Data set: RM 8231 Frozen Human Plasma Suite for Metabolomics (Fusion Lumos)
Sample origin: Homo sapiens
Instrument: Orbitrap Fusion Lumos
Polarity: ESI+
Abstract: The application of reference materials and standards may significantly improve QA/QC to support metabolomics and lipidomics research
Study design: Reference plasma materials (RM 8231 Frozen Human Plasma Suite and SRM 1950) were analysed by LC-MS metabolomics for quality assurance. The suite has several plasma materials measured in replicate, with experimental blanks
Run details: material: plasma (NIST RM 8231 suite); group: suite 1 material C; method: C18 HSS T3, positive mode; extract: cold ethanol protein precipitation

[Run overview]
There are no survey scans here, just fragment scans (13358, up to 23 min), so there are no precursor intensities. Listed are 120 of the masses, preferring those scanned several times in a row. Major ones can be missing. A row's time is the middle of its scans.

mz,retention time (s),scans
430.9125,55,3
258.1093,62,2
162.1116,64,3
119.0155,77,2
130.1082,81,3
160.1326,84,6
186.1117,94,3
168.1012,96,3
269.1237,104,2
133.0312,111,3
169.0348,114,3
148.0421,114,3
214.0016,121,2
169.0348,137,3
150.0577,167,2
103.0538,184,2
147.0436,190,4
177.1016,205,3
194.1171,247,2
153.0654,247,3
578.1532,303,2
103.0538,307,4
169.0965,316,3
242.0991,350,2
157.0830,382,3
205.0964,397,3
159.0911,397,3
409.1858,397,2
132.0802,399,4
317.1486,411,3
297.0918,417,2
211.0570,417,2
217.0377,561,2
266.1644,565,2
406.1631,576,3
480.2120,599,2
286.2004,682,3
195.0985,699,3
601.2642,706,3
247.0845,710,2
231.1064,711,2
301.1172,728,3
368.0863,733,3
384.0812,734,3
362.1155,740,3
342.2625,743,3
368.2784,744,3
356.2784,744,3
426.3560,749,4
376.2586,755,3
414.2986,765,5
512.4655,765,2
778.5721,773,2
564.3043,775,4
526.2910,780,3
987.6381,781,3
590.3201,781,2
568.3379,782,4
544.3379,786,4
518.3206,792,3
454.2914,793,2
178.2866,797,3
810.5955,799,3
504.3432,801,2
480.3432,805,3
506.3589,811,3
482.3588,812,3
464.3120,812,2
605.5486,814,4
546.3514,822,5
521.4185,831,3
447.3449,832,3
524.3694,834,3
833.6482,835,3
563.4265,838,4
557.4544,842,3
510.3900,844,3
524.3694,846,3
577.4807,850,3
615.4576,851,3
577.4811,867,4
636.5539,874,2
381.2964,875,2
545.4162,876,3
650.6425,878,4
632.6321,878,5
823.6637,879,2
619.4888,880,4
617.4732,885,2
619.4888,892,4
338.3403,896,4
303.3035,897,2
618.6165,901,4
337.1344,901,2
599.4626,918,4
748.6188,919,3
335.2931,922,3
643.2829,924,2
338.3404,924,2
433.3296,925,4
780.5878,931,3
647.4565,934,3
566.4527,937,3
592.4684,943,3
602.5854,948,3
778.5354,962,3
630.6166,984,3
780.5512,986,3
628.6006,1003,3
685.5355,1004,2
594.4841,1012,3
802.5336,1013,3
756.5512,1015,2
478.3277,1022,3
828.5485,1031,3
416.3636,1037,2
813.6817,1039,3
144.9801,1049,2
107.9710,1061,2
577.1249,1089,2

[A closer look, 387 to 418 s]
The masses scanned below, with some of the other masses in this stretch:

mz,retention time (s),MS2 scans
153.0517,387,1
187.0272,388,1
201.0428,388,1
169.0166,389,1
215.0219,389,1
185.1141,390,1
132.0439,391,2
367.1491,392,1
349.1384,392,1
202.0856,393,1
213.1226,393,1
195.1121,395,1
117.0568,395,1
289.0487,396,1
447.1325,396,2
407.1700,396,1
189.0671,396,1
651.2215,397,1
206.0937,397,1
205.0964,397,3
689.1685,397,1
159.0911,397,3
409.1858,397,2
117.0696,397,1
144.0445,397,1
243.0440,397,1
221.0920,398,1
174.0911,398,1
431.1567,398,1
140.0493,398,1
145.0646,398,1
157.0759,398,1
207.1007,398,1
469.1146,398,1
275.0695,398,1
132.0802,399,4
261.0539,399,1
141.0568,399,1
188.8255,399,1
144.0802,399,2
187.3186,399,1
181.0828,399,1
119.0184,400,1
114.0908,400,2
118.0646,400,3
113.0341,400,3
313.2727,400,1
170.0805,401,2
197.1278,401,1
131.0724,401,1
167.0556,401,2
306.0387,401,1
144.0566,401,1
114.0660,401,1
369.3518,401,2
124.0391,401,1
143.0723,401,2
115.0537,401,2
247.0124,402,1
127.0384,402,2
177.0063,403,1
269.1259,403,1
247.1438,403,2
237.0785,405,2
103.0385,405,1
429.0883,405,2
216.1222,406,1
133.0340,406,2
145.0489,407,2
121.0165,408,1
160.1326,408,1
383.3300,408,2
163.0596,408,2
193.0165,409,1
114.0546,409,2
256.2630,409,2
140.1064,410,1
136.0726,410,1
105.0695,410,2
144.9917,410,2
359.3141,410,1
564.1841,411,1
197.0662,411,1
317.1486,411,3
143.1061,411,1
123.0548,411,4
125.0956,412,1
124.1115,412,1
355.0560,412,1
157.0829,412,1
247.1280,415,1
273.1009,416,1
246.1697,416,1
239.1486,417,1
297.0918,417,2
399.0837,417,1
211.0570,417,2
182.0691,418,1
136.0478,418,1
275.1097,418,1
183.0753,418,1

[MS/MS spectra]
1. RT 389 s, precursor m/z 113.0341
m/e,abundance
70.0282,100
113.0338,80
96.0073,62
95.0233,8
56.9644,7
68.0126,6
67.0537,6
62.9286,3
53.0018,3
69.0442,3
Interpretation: Tentatively Uracil, O=c1cc[nH]c(=O)[nH]1 (C4H4N2O2, [M+H]+).
Peak formulas, by exact mass: m/z 68.0126 C3H2NO+ (CH3NO lost); m/z 70.0282 C3H4NO+ (HNCO lost); m/z 95.0233 C4H3N2O+ (H2O lost); m/z 96.0073 C4H2NO2+ (NH3 lost); m/z 113.0338 C4H5N2O2+ (precursor)
Ranked candidates for C4H4N2O2 [M+H]+: Uracil, O=c1cc[nH]c(=O)[nH]1 0.61; something else 0.39

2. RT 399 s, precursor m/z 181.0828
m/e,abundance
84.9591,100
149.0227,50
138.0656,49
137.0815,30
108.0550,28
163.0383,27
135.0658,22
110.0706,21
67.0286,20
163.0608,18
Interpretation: Best ion formula, uncertain: C8H14NaO3+. This spectrum alone may not be enough to confirm it.

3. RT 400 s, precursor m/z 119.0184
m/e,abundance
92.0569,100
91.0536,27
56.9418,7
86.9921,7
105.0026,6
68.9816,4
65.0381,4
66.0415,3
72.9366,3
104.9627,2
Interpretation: Reads as magnesium adduct ion (MgC2H7O4+). A better scan would help confirm this.

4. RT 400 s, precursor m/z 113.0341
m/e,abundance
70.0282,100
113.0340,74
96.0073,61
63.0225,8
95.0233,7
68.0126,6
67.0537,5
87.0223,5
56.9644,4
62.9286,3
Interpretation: Tentatively Uracil, O=c1cc[nH]c(=O)[nH]1 (C4H4N2O2, [M+H]+). Likely class: Diazines.
Peak formulas, by exact mass: m/z 68.0126 C3H2NO+ (CH3NO lost); m/z 70.0282 C3H4NO+ (HNCO lost); m/z 95.0233 C4H3N2O+ (H2O lost); m/z 96.0073 C4H2NO2+ (NH3 lost); m/z 113.0340 C4H5N2O2+ (precursor)
Ranked candidates for C4H4N2O2 [M+H]+: Uracil, O=c1cc[nH]c(=O)[nH]1 0.61; something else 0.39

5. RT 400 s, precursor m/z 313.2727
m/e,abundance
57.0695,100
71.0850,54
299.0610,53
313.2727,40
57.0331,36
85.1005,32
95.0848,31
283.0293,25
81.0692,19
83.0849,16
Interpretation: Tentatively the lipid MG 16:0 (C19H38O4, [M+H-H2O]+).
Peak formulas, by exact mass: m/z 57.0331 C3H5O+; m/z 57.0695 C4H9+; m/z 71.0850 C5H11+; m/z 81.0692 C6H9+; m/z 83.0849 C6H11+; m/z 85.1005 C6H13+; m/z 95.0848 C7H11+; m/z 313.2727 C19H37O3+ (precursor)

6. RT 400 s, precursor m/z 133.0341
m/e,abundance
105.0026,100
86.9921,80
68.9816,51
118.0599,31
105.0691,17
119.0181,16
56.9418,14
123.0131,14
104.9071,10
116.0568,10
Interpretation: Reads as magnesium adduct ion (MgC3H9O4+).

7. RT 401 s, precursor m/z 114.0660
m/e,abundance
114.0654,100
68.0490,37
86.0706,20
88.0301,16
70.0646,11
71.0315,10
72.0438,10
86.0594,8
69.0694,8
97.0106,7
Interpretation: Ion C4H8N3O+, likely [M+H]+ of C4H7N3O; structure open.

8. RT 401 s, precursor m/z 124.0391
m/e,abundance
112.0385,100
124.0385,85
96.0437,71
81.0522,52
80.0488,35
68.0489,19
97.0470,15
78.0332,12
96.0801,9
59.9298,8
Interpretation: Ion C6H6NO2+, likely [M+H]+ of C6H5NO2; structure open.
Peak formulas, by exact mass: m/z 68.0489 C4H6N+ (C2O2 lost); m/z 78.0332 C5H4N+ (CH2O2 lost); m/z 80.0488 C5H6N+ (CO2 lost); m/z 96.0437 C5H6NO+ (CO lost); m/z 124.0385 C6H6NO2+ (precursor)

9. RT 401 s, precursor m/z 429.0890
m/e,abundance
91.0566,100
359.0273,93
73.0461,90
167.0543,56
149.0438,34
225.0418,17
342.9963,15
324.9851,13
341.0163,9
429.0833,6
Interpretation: Reads as siloxane background ion.

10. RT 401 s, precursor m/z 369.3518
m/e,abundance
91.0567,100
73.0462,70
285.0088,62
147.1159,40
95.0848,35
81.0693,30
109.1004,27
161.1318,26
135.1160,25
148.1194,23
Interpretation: Ion formula C27H45+; adduct and structure open. A better scan would help confirm this. Much of the strong signal is not assigned to this ion.

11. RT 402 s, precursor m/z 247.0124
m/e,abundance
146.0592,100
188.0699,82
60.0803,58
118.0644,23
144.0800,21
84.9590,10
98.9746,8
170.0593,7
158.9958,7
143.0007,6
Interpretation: Reads as calcium adduct ion (CaC8H10NO4Na+).

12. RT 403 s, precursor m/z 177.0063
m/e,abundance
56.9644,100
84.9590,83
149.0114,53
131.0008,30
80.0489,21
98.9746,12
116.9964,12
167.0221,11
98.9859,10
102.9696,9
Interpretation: Reads as calcium adduct ion (CaC4H9O5+).

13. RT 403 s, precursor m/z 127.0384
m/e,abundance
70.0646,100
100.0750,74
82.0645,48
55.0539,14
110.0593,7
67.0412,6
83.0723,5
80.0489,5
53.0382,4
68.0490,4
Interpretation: Low-mass fragments fit 55.0539 C4H7+. No formula scored well. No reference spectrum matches.

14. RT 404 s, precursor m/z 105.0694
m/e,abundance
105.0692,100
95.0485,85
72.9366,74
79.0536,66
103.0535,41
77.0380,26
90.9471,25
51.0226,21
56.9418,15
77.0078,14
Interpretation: Best ion formula, uncertain: C8H9+.

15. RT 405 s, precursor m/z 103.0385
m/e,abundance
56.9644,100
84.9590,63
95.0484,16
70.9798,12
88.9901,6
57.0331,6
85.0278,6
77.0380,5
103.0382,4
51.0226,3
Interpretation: Best ion formula, uncertain: C4H7O3+. This spectrum alone may not be enough to confirm it. Much of the strong signal is not assigned to this ion.

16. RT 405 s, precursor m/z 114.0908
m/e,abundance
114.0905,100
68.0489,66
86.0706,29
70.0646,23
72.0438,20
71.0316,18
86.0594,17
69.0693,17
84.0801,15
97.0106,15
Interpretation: Ion C6H12NO+, likely [M+H]+ of C6H11NO; structure open.
Peak formulas, by exact mass: m/z 68.0489 C4H6N+ (C2H6O lost); m/z 69.0693 C5H9+ (CH3NO lost); m/z 70.0646 C4H8N+ (C2H4O lost); m/z 72.0438 C3H6NO+ (C3H6 lost); m/z 84.0801 C5H10N+ (CH2O lost); m/z 86.0594 C4H8NO+ (C2H4 lost); m/z 114.0905 C6H12NO+ (precursor)
Ranked candidates for C6H11NO [M+H]+: Caprolactam, OC1=NCCCCC1 0.33; 2-imino-4-methylpentanal, CC(C)CC(=N)C=O 0.05; 2-iminohexanal, CCCCC(=N)C=O 0.05; something else 0.57

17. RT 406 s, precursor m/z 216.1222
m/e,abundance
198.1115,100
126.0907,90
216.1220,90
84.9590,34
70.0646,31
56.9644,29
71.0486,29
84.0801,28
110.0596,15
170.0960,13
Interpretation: Ion C10H18NO4+, likely [M+H]+ of C10H17NO4; structure open.
Peak formulas, by exact mass: m/z 70.0646 C4H8N+; m/z 71.0486 C4H7O+; m/z 84.0801 C5H10N+; m/z 110.0596 C6H8NO+; m/z 126.0907 C7H12NO+ (C3H6O3 lost); m/z 198.1115 C10H16NO3+ (H2O lost); m/z 216.1220 C10H18NO4+ (precursor)

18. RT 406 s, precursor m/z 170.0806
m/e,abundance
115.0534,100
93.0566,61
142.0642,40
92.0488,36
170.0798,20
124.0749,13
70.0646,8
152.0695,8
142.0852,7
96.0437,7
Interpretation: Ion formula C8H12NO3+; adduct and structure open.

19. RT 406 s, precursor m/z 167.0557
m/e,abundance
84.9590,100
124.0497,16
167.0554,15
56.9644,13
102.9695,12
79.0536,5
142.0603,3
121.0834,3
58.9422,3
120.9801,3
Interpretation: Best ion formula, uncertain: C6H7N4O2+. This spectrum alone may not be enough to confirm it. Much of the strong signal is not assigned to this ion.

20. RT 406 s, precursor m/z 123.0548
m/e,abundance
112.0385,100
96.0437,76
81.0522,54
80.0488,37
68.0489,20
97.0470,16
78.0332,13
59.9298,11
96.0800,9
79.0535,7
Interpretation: Ion C6H7N2O+, likely [M+H]+ of C6H6N2O; structure open. Much of the strong signal is not assigned to this ion.

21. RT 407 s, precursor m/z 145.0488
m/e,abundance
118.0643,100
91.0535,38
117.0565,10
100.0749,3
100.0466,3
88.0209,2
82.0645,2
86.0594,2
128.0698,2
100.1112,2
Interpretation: Best ion formula, uncertain: C6H9O4+. A better scan would help confirm this. Much of the strong signal is not assigned to this ion.

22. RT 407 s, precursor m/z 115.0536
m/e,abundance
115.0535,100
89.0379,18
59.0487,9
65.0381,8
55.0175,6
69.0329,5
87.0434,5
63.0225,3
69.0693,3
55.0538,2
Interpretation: Low-mass fragments fit 89.0379 C7H5+, 63.0225 C5H3+. No formula scored well. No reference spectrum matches.

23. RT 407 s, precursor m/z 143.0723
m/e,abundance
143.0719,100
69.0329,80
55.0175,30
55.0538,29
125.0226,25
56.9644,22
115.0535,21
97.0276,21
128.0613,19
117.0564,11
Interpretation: Low-mass fragments fit 115.0535 C9H7+. No formula scored well. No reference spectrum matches.

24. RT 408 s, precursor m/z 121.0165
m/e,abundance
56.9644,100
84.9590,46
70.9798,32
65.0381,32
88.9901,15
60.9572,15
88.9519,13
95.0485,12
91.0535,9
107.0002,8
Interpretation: Reads as calcium adduct ion (CaC2H9O3+).

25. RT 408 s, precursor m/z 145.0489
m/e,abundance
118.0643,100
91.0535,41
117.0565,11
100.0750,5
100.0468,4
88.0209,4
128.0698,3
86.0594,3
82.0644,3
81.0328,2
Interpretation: Best ion formula, uncertain: C6H9O4+. A better scan would help confirm this. Much of the strong signal is not assigned to this ion.

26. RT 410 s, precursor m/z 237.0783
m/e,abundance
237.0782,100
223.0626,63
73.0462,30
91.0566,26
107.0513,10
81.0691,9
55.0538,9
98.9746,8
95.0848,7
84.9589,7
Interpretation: Reads as siloxane background ion.

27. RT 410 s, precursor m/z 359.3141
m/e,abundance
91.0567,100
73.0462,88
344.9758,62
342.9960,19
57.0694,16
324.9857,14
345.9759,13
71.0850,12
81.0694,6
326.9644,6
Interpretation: Ion formula C21H43O4+; adduct and structure open. Much of the strong signal is not assigned to this ion.

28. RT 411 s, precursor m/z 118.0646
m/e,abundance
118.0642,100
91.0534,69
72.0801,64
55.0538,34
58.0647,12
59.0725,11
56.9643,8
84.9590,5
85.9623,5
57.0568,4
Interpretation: Best ion formula, uncertain: C8H8N+.

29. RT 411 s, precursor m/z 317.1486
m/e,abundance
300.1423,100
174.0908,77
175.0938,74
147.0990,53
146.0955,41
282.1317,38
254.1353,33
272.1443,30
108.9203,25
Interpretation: Ion formula C17H21N2O4+; adduct and structure open. A better scan would help confirm this. Much of the strong signal is not assigned to this ion.

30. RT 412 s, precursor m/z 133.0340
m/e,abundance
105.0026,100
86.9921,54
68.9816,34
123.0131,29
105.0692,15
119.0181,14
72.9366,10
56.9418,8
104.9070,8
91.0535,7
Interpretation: Reads as magnesium adduct ion (MgC3H9O4+).

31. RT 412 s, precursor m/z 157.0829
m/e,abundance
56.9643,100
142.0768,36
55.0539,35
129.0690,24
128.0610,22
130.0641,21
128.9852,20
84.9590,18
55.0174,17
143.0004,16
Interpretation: Best ion formula, uncertain: C6H14NaO3+. Much of the strong signal is not assigned to this ion.

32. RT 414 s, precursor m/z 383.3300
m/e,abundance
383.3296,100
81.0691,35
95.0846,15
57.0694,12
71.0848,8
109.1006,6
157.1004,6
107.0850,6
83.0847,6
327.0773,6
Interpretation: [M+H]+ of C27H42O; a weak lead is 3,5-cholestadien-7-one, CC(C)CCCC(C)C1CCC2C3C(=O)C=C4C=CCCC4(C)C3CCC12C or something close to it.
Peak formulas, by exact mass: m/z 57.0694 C4H9+; m/z 71.0848 C5H11+; m/z 81.0691 C6H9+; m/z 83.0847 C6H11+; m/z 95.0846 C7H11+; m/z 107.0850 C8H11+; m/z 109.1006 C8H13+; m/z 157.1004 C12H13+; m/z 383.3296 C27H43O+ (precursor)
Ranked candidates for C27H42O [M+H]+: 3,5-cholestadien-7-one, CC(C)CCCC(C)C1CCC2C3C(=O)C=C4C=CCCC4(C)C3CCC12C 0.41; CC(C)CCCC(C)C1CCC2C3=CC=C4CC(=O)CCC4(C)C3CCC21C 0.20; CC(C)CCCC(C)C1CCC2C3=CC(=O)C4CC=CCC4(C)C3CCC21C 0.06; something else 0.33

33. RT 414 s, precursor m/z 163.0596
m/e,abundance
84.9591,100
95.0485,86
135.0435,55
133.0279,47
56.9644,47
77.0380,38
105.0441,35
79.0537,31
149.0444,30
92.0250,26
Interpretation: Best ion formula, uncertain: C6H11O5+.

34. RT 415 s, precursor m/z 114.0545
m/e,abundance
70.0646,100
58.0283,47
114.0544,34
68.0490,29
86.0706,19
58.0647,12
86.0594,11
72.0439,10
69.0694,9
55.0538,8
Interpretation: Ion C5H8NO2+, likely [M+H]+ of C5H7NO2; structure open.
Peak formulas, by exact mass: m/z 55.0538 C4H7+ (CHNO2 lost); m/z 58.0283 C2H4NO+ (C3H4O lost); m/z 58.0647 C3H8N+ (C2O2 lost); m/z 68.0490 C4H6N+ (CH2O2 lost); m/z 70.0646 C4H8N+ (CO2 lost); m/z 72.0439 C3H6NO+ (C2H2O lost); m/z 86.0594 C4H8NO+ (CO lost); m/z 114.0544 C5H8NO2+ (precursor)
Ranked candidates for C5H7NO2 [M+H]+: N-Methylsuccinimide, CN1C(=O)CCC1=O 0.11; prop-2-ynyl N-methylcarbamate, C#CCOC(=O)NC 0.04; something else 0.85

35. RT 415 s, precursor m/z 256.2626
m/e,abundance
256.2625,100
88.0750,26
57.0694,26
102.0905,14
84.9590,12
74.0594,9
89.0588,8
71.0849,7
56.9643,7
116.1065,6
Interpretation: [M+H]+ of C16H33NO; probably Palmitamide, CCCCCCCCCCCCCCCC(N)=O or a near isomer. Likely class: Fatty Acyls.
Peak formulas, by exact mass: m/z 57.0694 C4H9+; m/z 71.0849 C5H11+; m/z 74.0594 C3H8NO+; m/z 88.0750 C4H10NO+; m/z 102.0905 C5H12NO+; m/z 116.1065 C6H14NO+; m/z 256.2625 C16H34NO+ (precursor)
Ranked candidates for C16H33NO [M+H]+: Palmitamide, CCCCCCCCCCCCCCCC(N)=O 0.44; something else 0.56

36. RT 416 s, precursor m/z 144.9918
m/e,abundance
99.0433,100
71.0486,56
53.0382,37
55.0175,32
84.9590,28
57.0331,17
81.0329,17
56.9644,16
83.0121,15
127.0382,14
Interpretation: Low-mass fragments fit 83.0121 C4H3O2+. No formula scored well. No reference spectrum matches.

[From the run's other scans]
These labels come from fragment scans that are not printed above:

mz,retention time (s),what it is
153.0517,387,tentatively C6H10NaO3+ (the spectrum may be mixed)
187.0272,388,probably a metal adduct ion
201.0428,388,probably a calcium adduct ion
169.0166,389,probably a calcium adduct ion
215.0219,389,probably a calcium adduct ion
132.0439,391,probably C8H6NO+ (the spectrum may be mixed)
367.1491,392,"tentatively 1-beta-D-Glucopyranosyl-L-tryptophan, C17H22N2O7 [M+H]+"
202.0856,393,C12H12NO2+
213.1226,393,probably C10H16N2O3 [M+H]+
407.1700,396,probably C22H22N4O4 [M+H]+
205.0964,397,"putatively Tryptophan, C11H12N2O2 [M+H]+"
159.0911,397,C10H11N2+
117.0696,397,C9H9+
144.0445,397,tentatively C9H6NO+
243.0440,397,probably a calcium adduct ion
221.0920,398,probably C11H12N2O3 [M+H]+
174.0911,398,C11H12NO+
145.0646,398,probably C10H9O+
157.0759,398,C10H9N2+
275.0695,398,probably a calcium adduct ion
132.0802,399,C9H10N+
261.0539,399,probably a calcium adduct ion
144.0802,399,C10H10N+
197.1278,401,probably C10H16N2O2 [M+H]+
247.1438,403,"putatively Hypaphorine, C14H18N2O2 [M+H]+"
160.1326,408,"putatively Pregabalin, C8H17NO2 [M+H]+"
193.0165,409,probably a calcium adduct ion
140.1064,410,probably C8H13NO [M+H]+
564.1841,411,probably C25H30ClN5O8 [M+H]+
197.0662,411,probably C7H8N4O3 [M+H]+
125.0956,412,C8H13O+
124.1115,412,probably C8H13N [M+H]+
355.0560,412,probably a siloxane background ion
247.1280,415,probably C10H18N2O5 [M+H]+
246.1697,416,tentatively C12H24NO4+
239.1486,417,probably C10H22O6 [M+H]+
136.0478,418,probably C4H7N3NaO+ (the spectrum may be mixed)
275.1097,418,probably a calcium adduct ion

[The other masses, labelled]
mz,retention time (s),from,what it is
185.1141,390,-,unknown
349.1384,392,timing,probably [M+H-H2O]+ of the molecule that gives 367.1491 (tentatively 1-beta-D-Glucopyranosyl-L-tryptophan)
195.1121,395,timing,probably [M+H-H2O]+ of the molecule that gives 213.1226 (C10H16N2O3)
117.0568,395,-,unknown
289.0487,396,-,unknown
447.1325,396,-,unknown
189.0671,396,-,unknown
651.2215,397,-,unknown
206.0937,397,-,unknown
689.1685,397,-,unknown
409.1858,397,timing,probably [2M+H]+ of the molecule that gives 205.0964 (putatively Tryptophan)
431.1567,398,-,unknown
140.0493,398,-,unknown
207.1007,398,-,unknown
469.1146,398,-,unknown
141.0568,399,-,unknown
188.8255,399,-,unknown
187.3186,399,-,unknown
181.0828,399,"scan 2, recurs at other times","tentatively C8H14NaO3+ (perhaps background, or a peak's tail)"
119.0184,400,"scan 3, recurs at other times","probably a magnesium adduct ion (perhaps background, or a peak's tail)"
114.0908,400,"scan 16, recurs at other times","probably C6H11NO [M+H]+ (perhaps background, or a peak's tail)"
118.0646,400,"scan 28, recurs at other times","tentatively C8H8N+ (perhaps background, or a peak's tail)"
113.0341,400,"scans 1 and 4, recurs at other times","tentatively Uracil, C4H4N2O2 [M+H]+ (perhaps background, or a peak's tail)"
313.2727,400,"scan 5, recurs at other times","tentatively MG 16:0, C19H38O4 [M+H-H2O]+ (perhaps background, or a peak's tail)"
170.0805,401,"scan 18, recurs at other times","probably C8H12NO3+ (perhaps background, or a peak's tail)"
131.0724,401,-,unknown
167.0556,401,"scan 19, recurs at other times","tentatively C6H7N4O2+ (the spectrum may be mixed) (perhaps background, or a peak's tail)"
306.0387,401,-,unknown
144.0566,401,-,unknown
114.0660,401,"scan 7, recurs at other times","probably C4H7N3O [M+H]+ (perhaps background, or a peak's tail)"
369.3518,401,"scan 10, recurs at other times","probably C27H45+ (the spectrum may be mixed) (perhaps background, or a peak's tail)"
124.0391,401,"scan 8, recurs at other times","probably C6H5NO2 [M+H]+ (perhaps background, or a peak's tail)"
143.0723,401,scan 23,unknown
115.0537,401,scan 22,unknown
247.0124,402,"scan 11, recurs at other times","probably a calcium adduct ion (perhaps background, or a peak's tail)"
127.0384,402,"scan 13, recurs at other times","unknown (perhaps background, or a peak's tail)"
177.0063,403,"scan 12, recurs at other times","probably a calcium adduct ion (perhaps background, or a peak's tail)"
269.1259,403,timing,probably [M+Na]+ of the molecule that gives 247.1438 (putatively Hypaphorine)
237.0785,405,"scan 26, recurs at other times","probably a siloxane background ion (perhaps background, or a peak's tail)"
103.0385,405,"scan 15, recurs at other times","tentatively C4H7O3+ (the spectrum may be mixed) (perhaps background, or a peak's tail)"
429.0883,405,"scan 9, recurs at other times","probably a siloxane background ion (perhaps background, or a peak's tail)"
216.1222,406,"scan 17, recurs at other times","probably C10H17NO4 [M+H]+ (perhaps background, or a peak's tail)"
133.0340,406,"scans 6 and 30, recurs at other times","probably a magnesium adduct ion (perhaps background, or a peak's tail)"
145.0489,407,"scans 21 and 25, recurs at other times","tentatively C6H9O4+ (the spectrum may be mixed) (perhaps background, or a peak's tail)"
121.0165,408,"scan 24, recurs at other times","probably a calcium adduct ion (perhaps background, or a peak's tail)"
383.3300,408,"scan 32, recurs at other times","tentatively 3,5-cholestadien-7-one or an isomer, C27H42O [M+H]+ (perhaps background, or a peak's tail)"
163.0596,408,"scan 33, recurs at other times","tentatively C6H11O5+ (perhaps background, or a peak's tail)"
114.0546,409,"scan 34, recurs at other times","probably C5H7NO2 [M+H]+ (perhaps background, or a peak's tail)"
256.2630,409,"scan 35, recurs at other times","likely Palmitamide or an isomer, C16H33NO [M+H]+, usually a lab contaminant (perhaps background, or a peak's tail)"
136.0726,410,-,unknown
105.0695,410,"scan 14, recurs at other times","tentatively C8H9+ (perhaps background, or a peak's tail)"
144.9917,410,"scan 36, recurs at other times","unknown (perhaps background, or a peak's tail)"
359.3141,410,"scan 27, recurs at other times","probably C21H43O4+ (the spectrum may be mixed) (perhaps background, or a peak's tail)"
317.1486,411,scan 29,probably C17H21N2O4+ (the spectrum may be mixed)
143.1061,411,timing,probably [M+H-NH3]+ of the molecule that gives 160.1326 (putatively Pregabalin)
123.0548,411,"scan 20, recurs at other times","probably C6H6N2O [M+H]+ (the spectrum may be mixed) (perhaps background, or a peak's tail)"
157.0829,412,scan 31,tentatively C6H14NaO3+ (the spectrum may be mixed)
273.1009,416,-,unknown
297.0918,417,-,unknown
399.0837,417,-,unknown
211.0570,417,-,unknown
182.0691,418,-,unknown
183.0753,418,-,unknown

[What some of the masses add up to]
- At 392 s, 2 masses probably come from one molecule, tentatively 1-beta-D-Glucopyranosyl-L-tryptophan (C17H22N2O7): 367.1491 [M+H]+ and 349.1384 [M+H-H2O]+.
- At 393 s, 2 masses probably come from one molecule, C10H16N2O3: 213.1226 [M+H]+ and 195.1121 [M+H-H2O]+.
- At 397 s, 2 masses probably come from one molecule, putatively Tryptophan (C11H12N2O2): 205.0964 [M+H]+ and 409.1858 [2M+H]+.
- At 403 s, 2 masses probably come from one molecule, putatively Hypaphorine (C14H18N2O2): 247.1438 [M+H]+ and 269.1259 [M+Na]+.
- At 408 s, 2 masses probably come from one molecule, putatively Pregabalin (C8H17NO2): 160.1326 [M+H]+ and 143.1061 [M+H-NH3]+.